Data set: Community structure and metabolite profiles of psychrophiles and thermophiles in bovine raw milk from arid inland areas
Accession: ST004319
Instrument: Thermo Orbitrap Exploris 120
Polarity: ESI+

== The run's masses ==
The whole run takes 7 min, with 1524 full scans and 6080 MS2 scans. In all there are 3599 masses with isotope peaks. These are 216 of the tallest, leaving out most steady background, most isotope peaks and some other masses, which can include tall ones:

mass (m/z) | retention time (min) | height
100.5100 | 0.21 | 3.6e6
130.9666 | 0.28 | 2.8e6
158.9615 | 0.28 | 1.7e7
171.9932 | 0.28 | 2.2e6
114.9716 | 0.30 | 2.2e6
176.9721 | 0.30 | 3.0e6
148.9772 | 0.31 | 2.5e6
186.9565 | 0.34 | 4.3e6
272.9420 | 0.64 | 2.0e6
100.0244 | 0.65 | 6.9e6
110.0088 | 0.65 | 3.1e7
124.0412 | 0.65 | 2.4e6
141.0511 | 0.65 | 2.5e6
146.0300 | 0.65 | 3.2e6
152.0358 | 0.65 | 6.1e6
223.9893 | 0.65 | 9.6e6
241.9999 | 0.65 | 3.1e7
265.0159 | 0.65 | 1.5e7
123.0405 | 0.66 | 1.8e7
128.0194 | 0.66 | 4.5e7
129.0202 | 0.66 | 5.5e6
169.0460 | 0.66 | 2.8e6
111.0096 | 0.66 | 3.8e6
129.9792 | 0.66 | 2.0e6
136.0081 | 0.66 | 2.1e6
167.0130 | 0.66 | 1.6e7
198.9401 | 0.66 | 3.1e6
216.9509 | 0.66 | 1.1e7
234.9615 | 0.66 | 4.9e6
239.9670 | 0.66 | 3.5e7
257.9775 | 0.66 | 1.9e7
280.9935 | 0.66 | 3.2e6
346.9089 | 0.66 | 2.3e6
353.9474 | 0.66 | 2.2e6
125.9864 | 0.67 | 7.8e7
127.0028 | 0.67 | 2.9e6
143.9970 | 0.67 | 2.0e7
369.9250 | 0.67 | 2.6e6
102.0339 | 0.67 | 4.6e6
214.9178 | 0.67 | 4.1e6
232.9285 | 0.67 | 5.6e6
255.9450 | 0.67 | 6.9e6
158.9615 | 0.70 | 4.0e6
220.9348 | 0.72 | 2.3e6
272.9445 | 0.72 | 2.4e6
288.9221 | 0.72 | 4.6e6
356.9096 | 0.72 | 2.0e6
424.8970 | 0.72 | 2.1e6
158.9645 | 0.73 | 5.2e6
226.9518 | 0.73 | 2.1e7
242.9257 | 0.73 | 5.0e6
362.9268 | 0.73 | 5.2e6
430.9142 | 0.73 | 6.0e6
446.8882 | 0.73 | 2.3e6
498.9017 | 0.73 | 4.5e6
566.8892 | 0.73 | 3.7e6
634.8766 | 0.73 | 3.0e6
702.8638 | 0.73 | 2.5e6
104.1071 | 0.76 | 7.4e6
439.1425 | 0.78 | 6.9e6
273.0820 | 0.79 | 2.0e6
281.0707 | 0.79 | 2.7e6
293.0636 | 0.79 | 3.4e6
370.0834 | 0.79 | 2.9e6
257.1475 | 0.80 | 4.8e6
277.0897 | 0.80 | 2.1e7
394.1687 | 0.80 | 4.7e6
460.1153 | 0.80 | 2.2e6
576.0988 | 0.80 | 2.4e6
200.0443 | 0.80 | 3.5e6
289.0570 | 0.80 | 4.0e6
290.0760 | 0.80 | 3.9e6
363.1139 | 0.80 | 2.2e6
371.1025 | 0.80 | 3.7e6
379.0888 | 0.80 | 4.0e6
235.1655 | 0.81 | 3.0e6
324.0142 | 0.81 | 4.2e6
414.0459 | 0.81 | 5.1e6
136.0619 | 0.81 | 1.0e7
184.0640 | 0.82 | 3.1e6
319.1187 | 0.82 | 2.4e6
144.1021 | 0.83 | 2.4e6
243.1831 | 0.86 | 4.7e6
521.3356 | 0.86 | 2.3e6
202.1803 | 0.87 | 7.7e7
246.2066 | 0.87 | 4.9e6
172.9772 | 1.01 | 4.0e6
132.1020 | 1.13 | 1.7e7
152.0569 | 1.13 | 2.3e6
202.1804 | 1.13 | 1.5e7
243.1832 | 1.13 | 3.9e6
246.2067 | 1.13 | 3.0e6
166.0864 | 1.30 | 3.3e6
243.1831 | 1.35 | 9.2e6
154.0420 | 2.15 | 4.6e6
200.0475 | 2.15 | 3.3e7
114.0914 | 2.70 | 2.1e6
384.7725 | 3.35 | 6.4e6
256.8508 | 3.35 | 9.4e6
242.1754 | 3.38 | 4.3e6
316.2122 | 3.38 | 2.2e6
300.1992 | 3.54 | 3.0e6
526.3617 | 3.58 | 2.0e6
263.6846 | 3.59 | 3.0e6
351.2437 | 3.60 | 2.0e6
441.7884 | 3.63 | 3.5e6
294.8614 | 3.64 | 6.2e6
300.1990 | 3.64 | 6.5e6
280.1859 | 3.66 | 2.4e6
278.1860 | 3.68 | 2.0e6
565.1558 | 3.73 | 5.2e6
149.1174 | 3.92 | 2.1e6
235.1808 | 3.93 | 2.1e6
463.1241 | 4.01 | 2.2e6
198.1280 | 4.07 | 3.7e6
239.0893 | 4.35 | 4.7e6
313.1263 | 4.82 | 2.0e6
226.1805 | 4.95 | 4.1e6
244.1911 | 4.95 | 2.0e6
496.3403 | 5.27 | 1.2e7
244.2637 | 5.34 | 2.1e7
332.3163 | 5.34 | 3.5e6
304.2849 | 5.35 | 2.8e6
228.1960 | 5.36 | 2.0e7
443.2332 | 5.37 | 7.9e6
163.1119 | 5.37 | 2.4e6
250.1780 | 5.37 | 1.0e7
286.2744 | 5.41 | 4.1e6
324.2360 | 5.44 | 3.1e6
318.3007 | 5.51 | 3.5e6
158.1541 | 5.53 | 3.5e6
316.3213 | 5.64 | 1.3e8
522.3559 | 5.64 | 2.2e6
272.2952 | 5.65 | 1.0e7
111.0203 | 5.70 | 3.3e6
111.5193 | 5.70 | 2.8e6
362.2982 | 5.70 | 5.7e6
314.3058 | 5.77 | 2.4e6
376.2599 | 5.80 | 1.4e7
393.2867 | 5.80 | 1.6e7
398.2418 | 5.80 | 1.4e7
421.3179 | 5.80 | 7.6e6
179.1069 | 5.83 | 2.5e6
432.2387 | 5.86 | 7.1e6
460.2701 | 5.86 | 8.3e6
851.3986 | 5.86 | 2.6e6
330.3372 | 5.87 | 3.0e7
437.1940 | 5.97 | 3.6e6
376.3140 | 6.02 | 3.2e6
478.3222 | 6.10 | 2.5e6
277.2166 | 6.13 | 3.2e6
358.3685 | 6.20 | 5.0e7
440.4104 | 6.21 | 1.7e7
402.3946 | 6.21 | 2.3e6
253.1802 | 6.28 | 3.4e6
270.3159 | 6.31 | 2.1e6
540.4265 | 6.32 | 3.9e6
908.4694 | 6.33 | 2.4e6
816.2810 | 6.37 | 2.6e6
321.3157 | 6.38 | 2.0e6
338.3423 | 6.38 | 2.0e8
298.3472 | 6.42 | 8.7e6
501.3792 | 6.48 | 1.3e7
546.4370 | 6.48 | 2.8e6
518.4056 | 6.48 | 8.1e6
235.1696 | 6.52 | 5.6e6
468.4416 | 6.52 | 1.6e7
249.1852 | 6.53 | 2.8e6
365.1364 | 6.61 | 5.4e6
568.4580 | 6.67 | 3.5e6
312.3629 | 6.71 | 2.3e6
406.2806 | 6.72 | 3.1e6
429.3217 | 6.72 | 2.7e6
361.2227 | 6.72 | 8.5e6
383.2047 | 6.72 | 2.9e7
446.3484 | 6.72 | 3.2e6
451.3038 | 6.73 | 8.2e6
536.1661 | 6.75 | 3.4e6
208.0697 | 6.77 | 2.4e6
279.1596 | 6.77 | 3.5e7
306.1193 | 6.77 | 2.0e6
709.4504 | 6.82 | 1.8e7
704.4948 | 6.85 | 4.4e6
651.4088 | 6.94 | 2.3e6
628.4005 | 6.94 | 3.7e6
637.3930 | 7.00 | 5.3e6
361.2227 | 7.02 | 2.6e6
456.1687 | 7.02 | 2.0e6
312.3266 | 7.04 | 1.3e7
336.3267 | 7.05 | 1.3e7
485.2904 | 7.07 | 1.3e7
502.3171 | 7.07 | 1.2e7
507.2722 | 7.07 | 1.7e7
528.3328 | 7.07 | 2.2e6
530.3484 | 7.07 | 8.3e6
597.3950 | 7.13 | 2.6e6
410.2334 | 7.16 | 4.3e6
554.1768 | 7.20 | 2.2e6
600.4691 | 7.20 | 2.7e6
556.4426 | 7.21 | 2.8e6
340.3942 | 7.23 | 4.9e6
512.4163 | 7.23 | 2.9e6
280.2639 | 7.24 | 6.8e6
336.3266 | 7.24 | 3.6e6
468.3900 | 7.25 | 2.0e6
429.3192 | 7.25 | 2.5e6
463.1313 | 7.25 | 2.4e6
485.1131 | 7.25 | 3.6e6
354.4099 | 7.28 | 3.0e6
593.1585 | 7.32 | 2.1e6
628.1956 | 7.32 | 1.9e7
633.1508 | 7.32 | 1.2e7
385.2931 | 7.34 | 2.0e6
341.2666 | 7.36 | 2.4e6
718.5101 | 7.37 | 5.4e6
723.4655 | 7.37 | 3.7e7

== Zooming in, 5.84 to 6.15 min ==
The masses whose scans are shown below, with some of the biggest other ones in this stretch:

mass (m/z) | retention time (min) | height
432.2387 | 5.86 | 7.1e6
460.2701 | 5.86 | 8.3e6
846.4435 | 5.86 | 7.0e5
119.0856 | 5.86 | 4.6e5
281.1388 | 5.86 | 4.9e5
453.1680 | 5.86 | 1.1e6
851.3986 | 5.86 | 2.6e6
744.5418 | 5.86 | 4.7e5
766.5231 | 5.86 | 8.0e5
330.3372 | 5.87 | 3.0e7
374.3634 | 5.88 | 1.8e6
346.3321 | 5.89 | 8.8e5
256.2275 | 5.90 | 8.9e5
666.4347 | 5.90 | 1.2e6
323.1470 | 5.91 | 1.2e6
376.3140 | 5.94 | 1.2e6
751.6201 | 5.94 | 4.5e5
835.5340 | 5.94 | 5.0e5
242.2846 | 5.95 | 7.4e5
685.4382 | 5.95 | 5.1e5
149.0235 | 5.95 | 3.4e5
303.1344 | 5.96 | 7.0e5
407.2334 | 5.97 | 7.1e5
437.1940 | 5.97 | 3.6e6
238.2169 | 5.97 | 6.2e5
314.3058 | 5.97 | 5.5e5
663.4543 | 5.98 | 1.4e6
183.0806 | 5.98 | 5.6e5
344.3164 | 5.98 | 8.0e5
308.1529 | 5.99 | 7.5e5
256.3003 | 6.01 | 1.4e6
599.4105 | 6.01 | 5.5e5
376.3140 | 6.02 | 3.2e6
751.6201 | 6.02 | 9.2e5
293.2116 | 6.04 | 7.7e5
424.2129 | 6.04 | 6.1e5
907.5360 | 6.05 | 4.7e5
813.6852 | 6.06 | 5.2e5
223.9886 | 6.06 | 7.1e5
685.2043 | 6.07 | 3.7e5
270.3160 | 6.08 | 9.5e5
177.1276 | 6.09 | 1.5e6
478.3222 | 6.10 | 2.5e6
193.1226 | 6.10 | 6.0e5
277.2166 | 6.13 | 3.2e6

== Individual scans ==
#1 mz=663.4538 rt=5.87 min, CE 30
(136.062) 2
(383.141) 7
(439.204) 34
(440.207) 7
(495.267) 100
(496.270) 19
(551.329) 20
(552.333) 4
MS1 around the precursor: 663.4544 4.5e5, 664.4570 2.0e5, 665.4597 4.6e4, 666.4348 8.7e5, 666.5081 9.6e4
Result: [M+H]+ of C42H63O4P, probably Tris(2,4-di-tert-butylphenyl)phosphate, CC(C)(C)c1ccc(OP(=O)(Oc2ccc(C(C)(C)C)cc2C(C)(C)C)Oc2ccc(C(C)(C)C)cc2C(C)(C)C)c(C(C)(C)C)c1. Estimated probability 0.83. Class: Organic phosphoric acids and derivatives.
Assigned peaks: 383.141 = C22H24O4P+; 439.204 = C26H32O4P+; 495.267 = C30H40O4P+; 551.329 = C34H48O4P+
Possible structures for C42H63O4P [M+H]+ (probability): Tris(2,4-di-tert-butylphenyl)phosphate, CC(C)(C)c1ccc(OP(=O)(Oc2ccc(C(C)(C)C)cc2C(C)(C)C)Oc2ccc(C(C)(C)C)cc2C(C)(C)C)c(C(C)(C)C)c1 83%; not listed 17%

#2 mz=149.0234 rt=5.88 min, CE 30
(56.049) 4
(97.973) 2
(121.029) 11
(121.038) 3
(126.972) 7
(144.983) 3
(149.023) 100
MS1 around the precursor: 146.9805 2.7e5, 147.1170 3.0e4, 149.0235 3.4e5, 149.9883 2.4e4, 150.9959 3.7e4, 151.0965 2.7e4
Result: Best ion formula, uncertain: C8H5O3+.

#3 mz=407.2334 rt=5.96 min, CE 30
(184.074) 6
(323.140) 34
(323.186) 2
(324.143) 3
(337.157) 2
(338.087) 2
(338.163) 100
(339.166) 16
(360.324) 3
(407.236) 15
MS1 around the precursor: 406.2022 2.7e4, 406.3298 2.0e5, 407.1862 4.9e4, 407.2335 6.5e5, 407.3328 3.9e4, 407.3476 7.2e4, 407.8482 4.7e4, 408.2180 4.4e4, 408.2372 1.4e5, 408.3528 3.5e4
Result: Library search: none. Candidate ion formulas, none certain: C25H31N2O3+, score 0.73.

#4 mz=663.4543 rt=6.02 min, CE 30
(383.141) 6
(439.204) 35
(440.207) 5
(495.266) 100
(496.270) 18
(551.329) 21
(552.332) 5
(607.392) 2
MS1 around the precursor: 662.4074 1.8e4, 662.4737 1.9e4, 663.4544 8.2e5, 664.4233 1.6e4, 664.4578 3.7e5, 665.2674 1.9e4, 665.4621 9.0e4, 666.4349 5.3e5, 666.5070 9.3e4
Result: [M+H]+ of C42H63O4P, probably Tris(2,4-di-tert-butylphenyl)phosphate, CC(C)(C)c1ccc(OP(=O)(Oc2ccc(C(C)(C)C)cc2C(C)(C)C)Oc2ccc(C(C)(C)C)cc2C(C)(C)C)c(C(C)(C)C)c1. Estimated probability 0.83. Class: Organic phosphoric acids and derivatives.
Assigned peaks: 383.141 = C22H24O4P+; 439.204 = C26H32O4P+; 495.266 = C30H40O4P+; 551.329 = C34H48O4P+
Possible structures for C42H63O4P [M+H]+ (probability): Tris(2,4-di-tert-butylphenyl)phosphate, CC(C)(C)c1ccc(OP(=O)(Oc2ccc(C(C)(C)C)cc2C(C)(C)C)Oc2ccc(C(C)(C)C)cc2C(C)(C)C)c(C(C)(C)C)c1 83%; not listed 17%

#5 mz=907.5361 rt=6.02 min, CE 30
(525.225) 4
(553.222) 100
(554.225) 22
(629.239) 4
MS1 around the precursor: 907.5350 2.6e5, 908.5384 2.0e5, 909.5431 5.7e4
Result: Best ion formula, uncertain: C55H72N4NaO6+. Estimated probability 0.51.
Assigned peaks: 553.222 = C33H30N4NaO3+
Possible structures for C55H72N4O6 [M+Na]+ (probability): Pheophytin-b, C=Cc1c(C)c2cc3nc(c4c5[nH]c(cc6nc(cc1[nH]2)C(C=O)=C6CC)c(C)c5C(=O)C4C(=O)OC)C(CCC(=O)OCC=C(C)CCCC(C)CCCC(C)CCCC(C)C)C3C 13%; not listed 87%

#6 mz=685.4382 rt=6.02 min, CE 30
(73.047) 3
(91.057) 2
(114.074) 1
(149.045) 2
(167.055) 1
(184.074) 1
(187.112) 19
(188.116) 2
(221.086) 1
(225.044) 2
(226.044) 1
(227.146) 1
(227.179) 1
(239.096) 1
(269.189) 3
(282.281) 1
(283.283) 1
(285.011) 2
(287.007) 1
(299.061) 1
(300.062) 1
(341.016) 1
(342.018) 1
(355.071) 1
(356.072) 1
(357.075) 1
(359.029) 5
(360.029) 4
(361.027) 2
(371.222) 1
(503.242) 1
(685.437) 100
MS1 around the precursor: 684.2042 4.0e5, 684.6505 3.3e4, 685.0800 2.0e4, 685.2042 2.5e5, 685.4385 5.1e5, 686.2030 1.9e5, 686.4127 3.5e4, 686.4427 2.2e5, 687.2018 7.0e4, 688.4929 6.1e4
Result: Likely siloxane background ion. Estimated probability 0.95.

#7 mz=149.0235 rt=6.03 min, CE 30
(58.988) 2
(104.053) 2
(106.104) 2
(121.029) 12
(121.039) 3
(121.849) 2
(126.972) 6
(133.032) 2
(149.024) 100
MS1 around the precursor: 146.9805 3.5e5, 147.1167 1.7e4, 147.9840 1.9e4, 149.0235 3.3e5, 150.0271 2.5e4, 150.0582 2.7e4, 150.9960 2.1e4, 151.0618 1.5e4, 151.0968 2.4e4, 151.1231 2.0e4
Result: Best ion formula, uncertain: C8H5O3+.

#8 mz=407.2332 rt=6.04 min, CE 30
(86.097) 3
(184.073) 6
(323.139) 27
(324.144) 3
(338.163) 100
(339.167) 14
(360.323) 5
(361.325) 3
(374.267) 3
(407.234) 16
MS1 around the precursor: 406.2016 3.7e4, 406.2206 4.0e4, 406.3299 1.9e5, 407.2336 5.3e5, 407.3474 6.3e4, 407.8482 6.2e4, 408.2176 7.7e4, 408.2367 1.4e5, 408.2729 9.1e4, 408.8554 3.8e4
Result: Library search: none. Candidate ion formulas, none certain: C25H31N2O3+, score 0.73.

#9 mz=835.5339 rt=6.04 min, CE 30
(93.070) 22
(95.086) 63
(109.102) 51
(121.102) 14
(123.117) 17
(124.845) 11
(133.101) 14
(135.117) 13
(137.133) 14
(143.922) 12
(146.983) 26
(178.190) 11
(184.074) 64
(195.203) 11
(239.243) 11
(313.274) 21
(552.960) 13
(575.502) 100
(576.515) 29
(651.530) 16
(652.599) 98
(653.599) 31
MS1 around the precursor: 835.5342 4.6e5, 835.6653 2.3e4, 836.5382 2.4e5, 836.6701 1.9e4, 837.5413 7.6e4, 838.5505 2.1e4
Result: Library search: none. Formula: undetermined. Low-mass fragments fit 137.133 C10H17+, 135.117 C10H15+, 123.117 C9H15+, 121.102 C9H13+, 109.102 C8H13+, 95.086 C7H11+, 93.070 C7H9+.

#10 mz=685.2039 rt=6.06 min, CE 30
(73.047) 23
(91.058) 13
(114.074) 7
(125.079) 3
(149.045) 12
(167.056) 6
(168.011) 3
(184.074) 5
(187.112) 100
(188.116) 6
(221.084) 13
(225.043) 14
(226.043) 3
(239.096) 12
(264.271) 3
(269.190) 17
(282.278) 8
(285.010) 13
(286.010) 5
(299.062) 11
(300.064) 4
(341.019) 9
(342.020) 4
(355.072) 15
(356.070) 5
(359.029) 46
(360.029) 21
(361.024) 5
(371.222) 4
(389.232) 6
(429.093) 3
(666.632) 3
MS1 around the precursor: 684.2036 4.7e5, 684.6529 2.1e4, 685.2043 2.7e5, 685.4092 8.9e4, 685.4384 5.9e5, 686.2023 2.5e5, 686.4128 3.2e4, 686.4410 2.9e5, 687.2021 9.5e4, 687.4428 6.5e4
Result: Likely siloxane background ion. Estimated probability 0.95. The spectrum may be mixed.

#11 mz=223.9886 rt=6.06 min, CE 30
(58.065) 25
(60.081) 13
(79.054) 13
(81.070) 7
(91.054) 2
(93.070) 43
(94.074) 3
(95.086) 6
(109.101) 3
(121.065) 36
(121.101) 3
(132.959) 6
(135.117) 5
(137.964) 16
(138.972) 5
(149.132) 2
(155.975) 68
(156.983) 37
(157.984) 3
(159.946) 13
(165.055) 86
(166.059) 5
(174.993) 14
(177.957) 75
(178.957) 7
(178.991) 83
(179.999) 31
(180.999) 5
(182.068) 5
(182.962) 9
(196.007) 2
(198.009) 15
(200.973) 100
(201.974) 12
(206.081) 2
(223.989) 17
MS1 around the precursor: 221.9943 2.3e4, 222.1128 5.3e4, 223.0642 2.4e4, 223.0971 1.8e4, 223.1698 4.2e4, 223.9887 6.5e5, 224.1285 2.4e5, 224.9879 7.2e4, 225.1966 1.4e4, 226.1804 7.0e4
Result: Likely inorganic or metal-containing ion. A better scan would help confirm this. Estimated probability 0.78.

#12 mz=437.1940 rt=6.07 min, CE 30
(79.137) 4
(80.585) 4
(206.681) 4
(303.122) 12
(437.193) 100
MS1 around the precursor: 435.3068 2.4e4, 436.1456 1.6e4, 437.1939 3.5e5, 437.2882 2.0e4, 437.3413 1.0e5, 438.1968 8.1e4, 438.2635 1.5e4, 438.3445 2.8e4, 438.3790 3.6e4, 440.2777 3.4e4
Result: The ion is C24H30NaO6+. A better scan would help confirm this.

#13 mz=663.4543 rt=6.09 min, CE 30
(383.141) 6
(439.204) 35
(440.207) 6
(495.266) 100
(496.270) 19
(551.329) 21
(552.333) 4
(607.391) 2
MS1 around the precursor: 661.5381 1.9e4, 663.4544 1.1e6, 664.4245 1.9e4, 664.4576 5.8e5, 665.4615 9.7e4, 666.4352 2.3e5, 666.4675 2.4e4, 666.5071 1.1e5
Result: [M+H]+ of C42H63O4P, probably Tris(2,4-di-tert-butylphenyl)phosphate, CC(C)(C)c1ccc(OP(=O)(Oc2ccc(C(C)(C)C)cc2C(C)(C)C)Oc2ccc(C(C)(C)C)cc2C(C)(C)C)c(C(C)(C)C)c1. Estimated probability 0.83. Class: Organic phosphoric acids and derivatives.
Assigned peaks: 383.141 = C22H24O4P+; 439.204 = C26H32O4P+; 495.266 = C30H40O4P+; 551.329 = C34H48O4P+
Possible structures for C42H63O4P [M+H]+ (probability): Tris(2,4-di-tert-butylphenyl)phosphate, CC(C)(C)c1ccc(OP(=O)(Oc2ccc(C(C)(C)C)cc2C(C)(C)C)Oc2ccc(C(C)(C)C)cc2C(C)(C)C)c(C(C)(C)C)c1 83%; not listed 17%

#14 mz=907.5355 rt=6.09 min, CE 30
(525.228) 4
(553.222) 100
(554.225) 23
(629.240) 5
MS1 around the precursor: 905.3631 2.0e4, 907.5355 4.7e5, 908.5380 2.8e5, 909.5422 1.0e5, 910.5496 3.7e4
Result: Best ion formula, uncertain: C55H72N4NaO6+. Estimated probability 0.51.
Assigned peaks: 553.222 = C33H30N4NaO3+
Possible structures for C55H72N4O6 [M+Na]+ (probability): Pheophytin-b, C=Cc1c(C)c2cc3nc(c4c5[nH]c(cc6nc(cc1[nH]2)C(C=O)=C6CC)c(C)c5C(=O)C4C(=O)OC)C(CCC(=O)OCC=C(C)CCCC(C)CCCC(C)CCCC(C)C)C3C 13%; not listed 87%

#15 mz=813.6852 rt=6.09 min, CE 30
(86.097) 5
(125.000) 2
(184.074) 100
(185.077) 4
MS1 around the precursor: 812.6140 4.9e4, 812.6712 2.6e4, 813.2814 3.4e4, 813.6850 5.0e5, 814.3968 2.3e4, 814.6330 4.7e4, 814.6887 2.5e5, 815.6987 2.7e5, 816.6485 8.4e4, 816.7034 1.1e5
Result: [M+H]+ of SM 42:2;O2, C47H93N2O6P (rule-based lipid annotation).
Assigned peaks: 86.097 = C5H12N+; 184.074 = C5H15NO4P+

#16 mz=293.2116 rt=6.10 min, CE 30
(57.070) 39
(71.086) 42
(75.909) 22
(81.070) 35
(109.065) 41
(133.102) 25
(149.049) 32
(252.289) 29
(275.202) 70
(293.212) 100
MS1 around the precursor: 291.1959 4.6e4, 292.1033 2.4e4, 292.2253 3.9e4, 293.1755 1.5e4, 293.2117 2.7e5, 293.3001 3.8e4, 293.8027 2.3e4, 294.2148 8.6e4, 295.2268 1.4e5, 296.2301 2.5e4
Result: The ion is C18H29O3+. Estimated probability 0.97.
Assigned peaks: 57.070 = C4H9+; 71.086 = C5H11+; 81.070 = C6H9+; 109.065 = C7H9O+; 133.102 = C10H13+; 293.212 = C18H29O3+ (precursor)
Possible structures for C18H28O3 [M+H]+ (probability): FA 18:4+1O, CCC=CCC1C(=O)C=CC1CCCCCCCC(=O)O 34%; not listed 66%

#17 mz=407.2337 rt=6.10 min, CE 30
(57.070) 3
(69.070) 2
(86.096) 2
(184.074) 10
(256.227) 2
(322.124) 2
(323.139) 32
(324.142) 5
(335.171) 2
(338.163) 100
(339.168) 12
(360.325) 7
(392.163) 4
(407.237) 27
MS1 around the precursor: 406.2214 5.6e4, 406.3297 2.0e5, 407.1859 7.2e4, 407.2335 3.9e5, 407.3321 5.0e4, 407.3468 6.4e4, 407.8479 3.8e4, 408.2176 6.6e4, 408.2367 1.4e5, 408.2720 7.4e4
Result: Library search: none. Candidate ion formulas, none certain: C25H31N2O3+, score 0.72. Top candidate: [M+H]+ of C25H30N2O3.

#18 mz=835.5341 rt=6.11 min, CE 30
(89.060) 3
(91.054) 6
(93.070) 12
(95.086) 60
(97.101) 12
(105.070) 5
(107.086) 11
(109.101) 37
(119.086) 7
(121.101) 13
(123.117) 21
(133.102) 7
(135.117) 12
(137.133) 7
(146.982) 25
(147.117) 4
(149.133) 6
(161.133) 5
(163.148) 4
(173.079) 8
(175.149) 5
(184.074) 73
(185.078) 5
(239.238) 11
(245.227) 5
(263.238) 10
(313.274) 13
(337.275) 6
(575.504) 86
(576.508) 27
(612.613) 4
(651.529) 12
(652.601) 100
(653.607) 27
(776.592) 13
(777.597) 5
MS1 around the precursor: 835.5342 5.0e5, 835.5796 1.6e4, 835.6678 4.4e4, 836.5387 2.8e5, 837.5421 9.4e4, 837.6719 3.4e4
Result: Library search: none. Formula: undetermined. Low-mass fragments fit 161.133 C12H17+, 137.133 C10H17+, 135.117 C10H15+, 133.102 C10H13+, 123.117 C9H15+, 121.101 C9H13+, 119.086 C9H11+, 109.101 C8H13+, 107.086 C8H11+, 97.101 C7H13+, 95.086 C7H11+, 93.070 C7H9+, 91.054 C7H7+.

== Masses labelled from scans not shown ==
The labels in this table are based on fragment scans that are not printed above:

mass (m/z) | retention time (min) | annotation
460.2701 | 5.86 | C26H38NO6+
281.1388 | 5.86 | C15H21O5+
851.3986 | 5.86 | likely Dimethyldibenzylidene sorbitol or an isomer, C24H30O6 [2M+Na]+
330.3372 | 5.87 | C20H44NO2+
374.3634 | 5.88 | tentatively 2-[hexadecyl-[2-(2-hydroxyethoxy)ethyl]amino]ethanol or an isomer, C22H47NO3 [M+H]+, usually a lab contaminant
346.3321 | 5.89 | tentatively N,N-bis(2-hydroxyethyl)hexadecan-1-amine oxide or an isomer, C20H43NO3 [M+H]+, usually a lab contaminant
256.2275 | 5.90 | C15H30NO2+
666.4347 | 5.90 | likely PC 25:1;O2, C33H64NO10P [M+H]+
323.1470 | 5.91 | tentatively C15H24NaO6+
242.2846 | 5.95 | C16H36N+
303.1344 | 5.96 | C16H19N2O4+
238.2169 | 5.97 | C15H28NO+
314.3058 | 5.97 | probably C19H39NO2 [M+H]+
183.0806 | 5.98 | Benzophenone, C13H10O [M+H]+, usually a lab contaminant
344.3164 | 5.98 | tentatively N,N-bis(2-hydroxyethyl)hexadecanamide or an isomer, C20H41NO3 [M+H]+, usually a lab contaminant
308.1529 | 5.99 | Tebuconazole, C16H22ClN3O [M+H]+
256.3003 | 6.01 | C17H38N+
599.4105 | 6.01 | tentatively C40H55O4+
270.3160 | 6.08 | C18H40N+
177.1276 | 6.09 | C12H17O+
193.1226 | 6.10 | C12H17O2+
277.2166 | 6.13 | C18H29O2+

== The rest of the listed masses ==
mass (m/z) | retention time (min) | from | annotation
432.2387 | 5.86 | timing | probably [M+NH4]+ of the molecule that gives 851.3986 (likely Dimethyldibenzylidene sorbitol or an isomer)
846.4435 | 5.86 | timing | probably [2M+NH4]+ of the molecule that gives 851.3986 (likely Dimethyldibenzylidene sorbitol or an isomer)
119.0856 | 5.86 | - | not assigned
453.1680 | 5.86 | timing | probably [M+K]+ of the molecule that gives 851.3986 (likely Dimethyldibenzylidene sorbitol or an isomer)
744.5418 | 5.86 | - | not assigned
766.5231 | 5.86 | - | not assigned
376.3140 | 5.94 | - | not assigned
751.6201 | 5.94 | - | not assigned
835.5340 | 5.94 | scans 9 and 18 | not assigned
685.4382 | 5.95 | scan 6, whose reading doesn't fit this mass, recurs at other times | not assigned (perhaps background, or a peak's tail)
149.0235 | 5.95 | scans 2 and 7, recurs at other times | tentatively C8H5O3+ (perhaps background, or a peak's tail)
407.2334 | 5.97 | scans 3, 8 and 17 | not assigned
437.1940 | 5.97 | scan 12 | probably C24H30NaO6+
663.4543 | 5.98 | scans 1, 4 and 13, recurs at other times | likely Tris(2,4-di-tert-butylphenyl)phosphate, C42H63O4P [M+H]+, usually a lab contaminant (perhaps background, or a peak's tail)
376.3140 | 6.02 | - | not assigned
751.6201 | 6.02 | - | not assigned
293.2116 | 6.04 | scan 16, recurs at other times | C18H29O3+ (perhaps background, or a peak's tail)
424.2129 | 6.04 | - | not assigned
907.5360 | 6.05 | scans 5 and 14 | tentatively C55H72N4NaO6+
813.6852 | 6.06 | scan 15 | SM 42:2;O2, C47H93N2O6P [M+H]+
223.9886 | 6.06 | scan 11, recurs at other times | probably an inorganic or metal-containing ion (perhaps background, or a peak's tail)
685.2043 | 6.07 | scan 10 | probably a siloxane background ion
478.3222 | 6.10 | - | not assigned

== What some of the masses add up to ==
- At 5.86 min, 4 masses probably come from one molecule, likely Dimethyldibenzylidene sorbitol or an isomer (C24H30O6): 851.3986 [2M+Na]+, 432.2387 [M+NH4]+, 453.1680 [M+K]+ and 846.4435 [2M+NH4]+.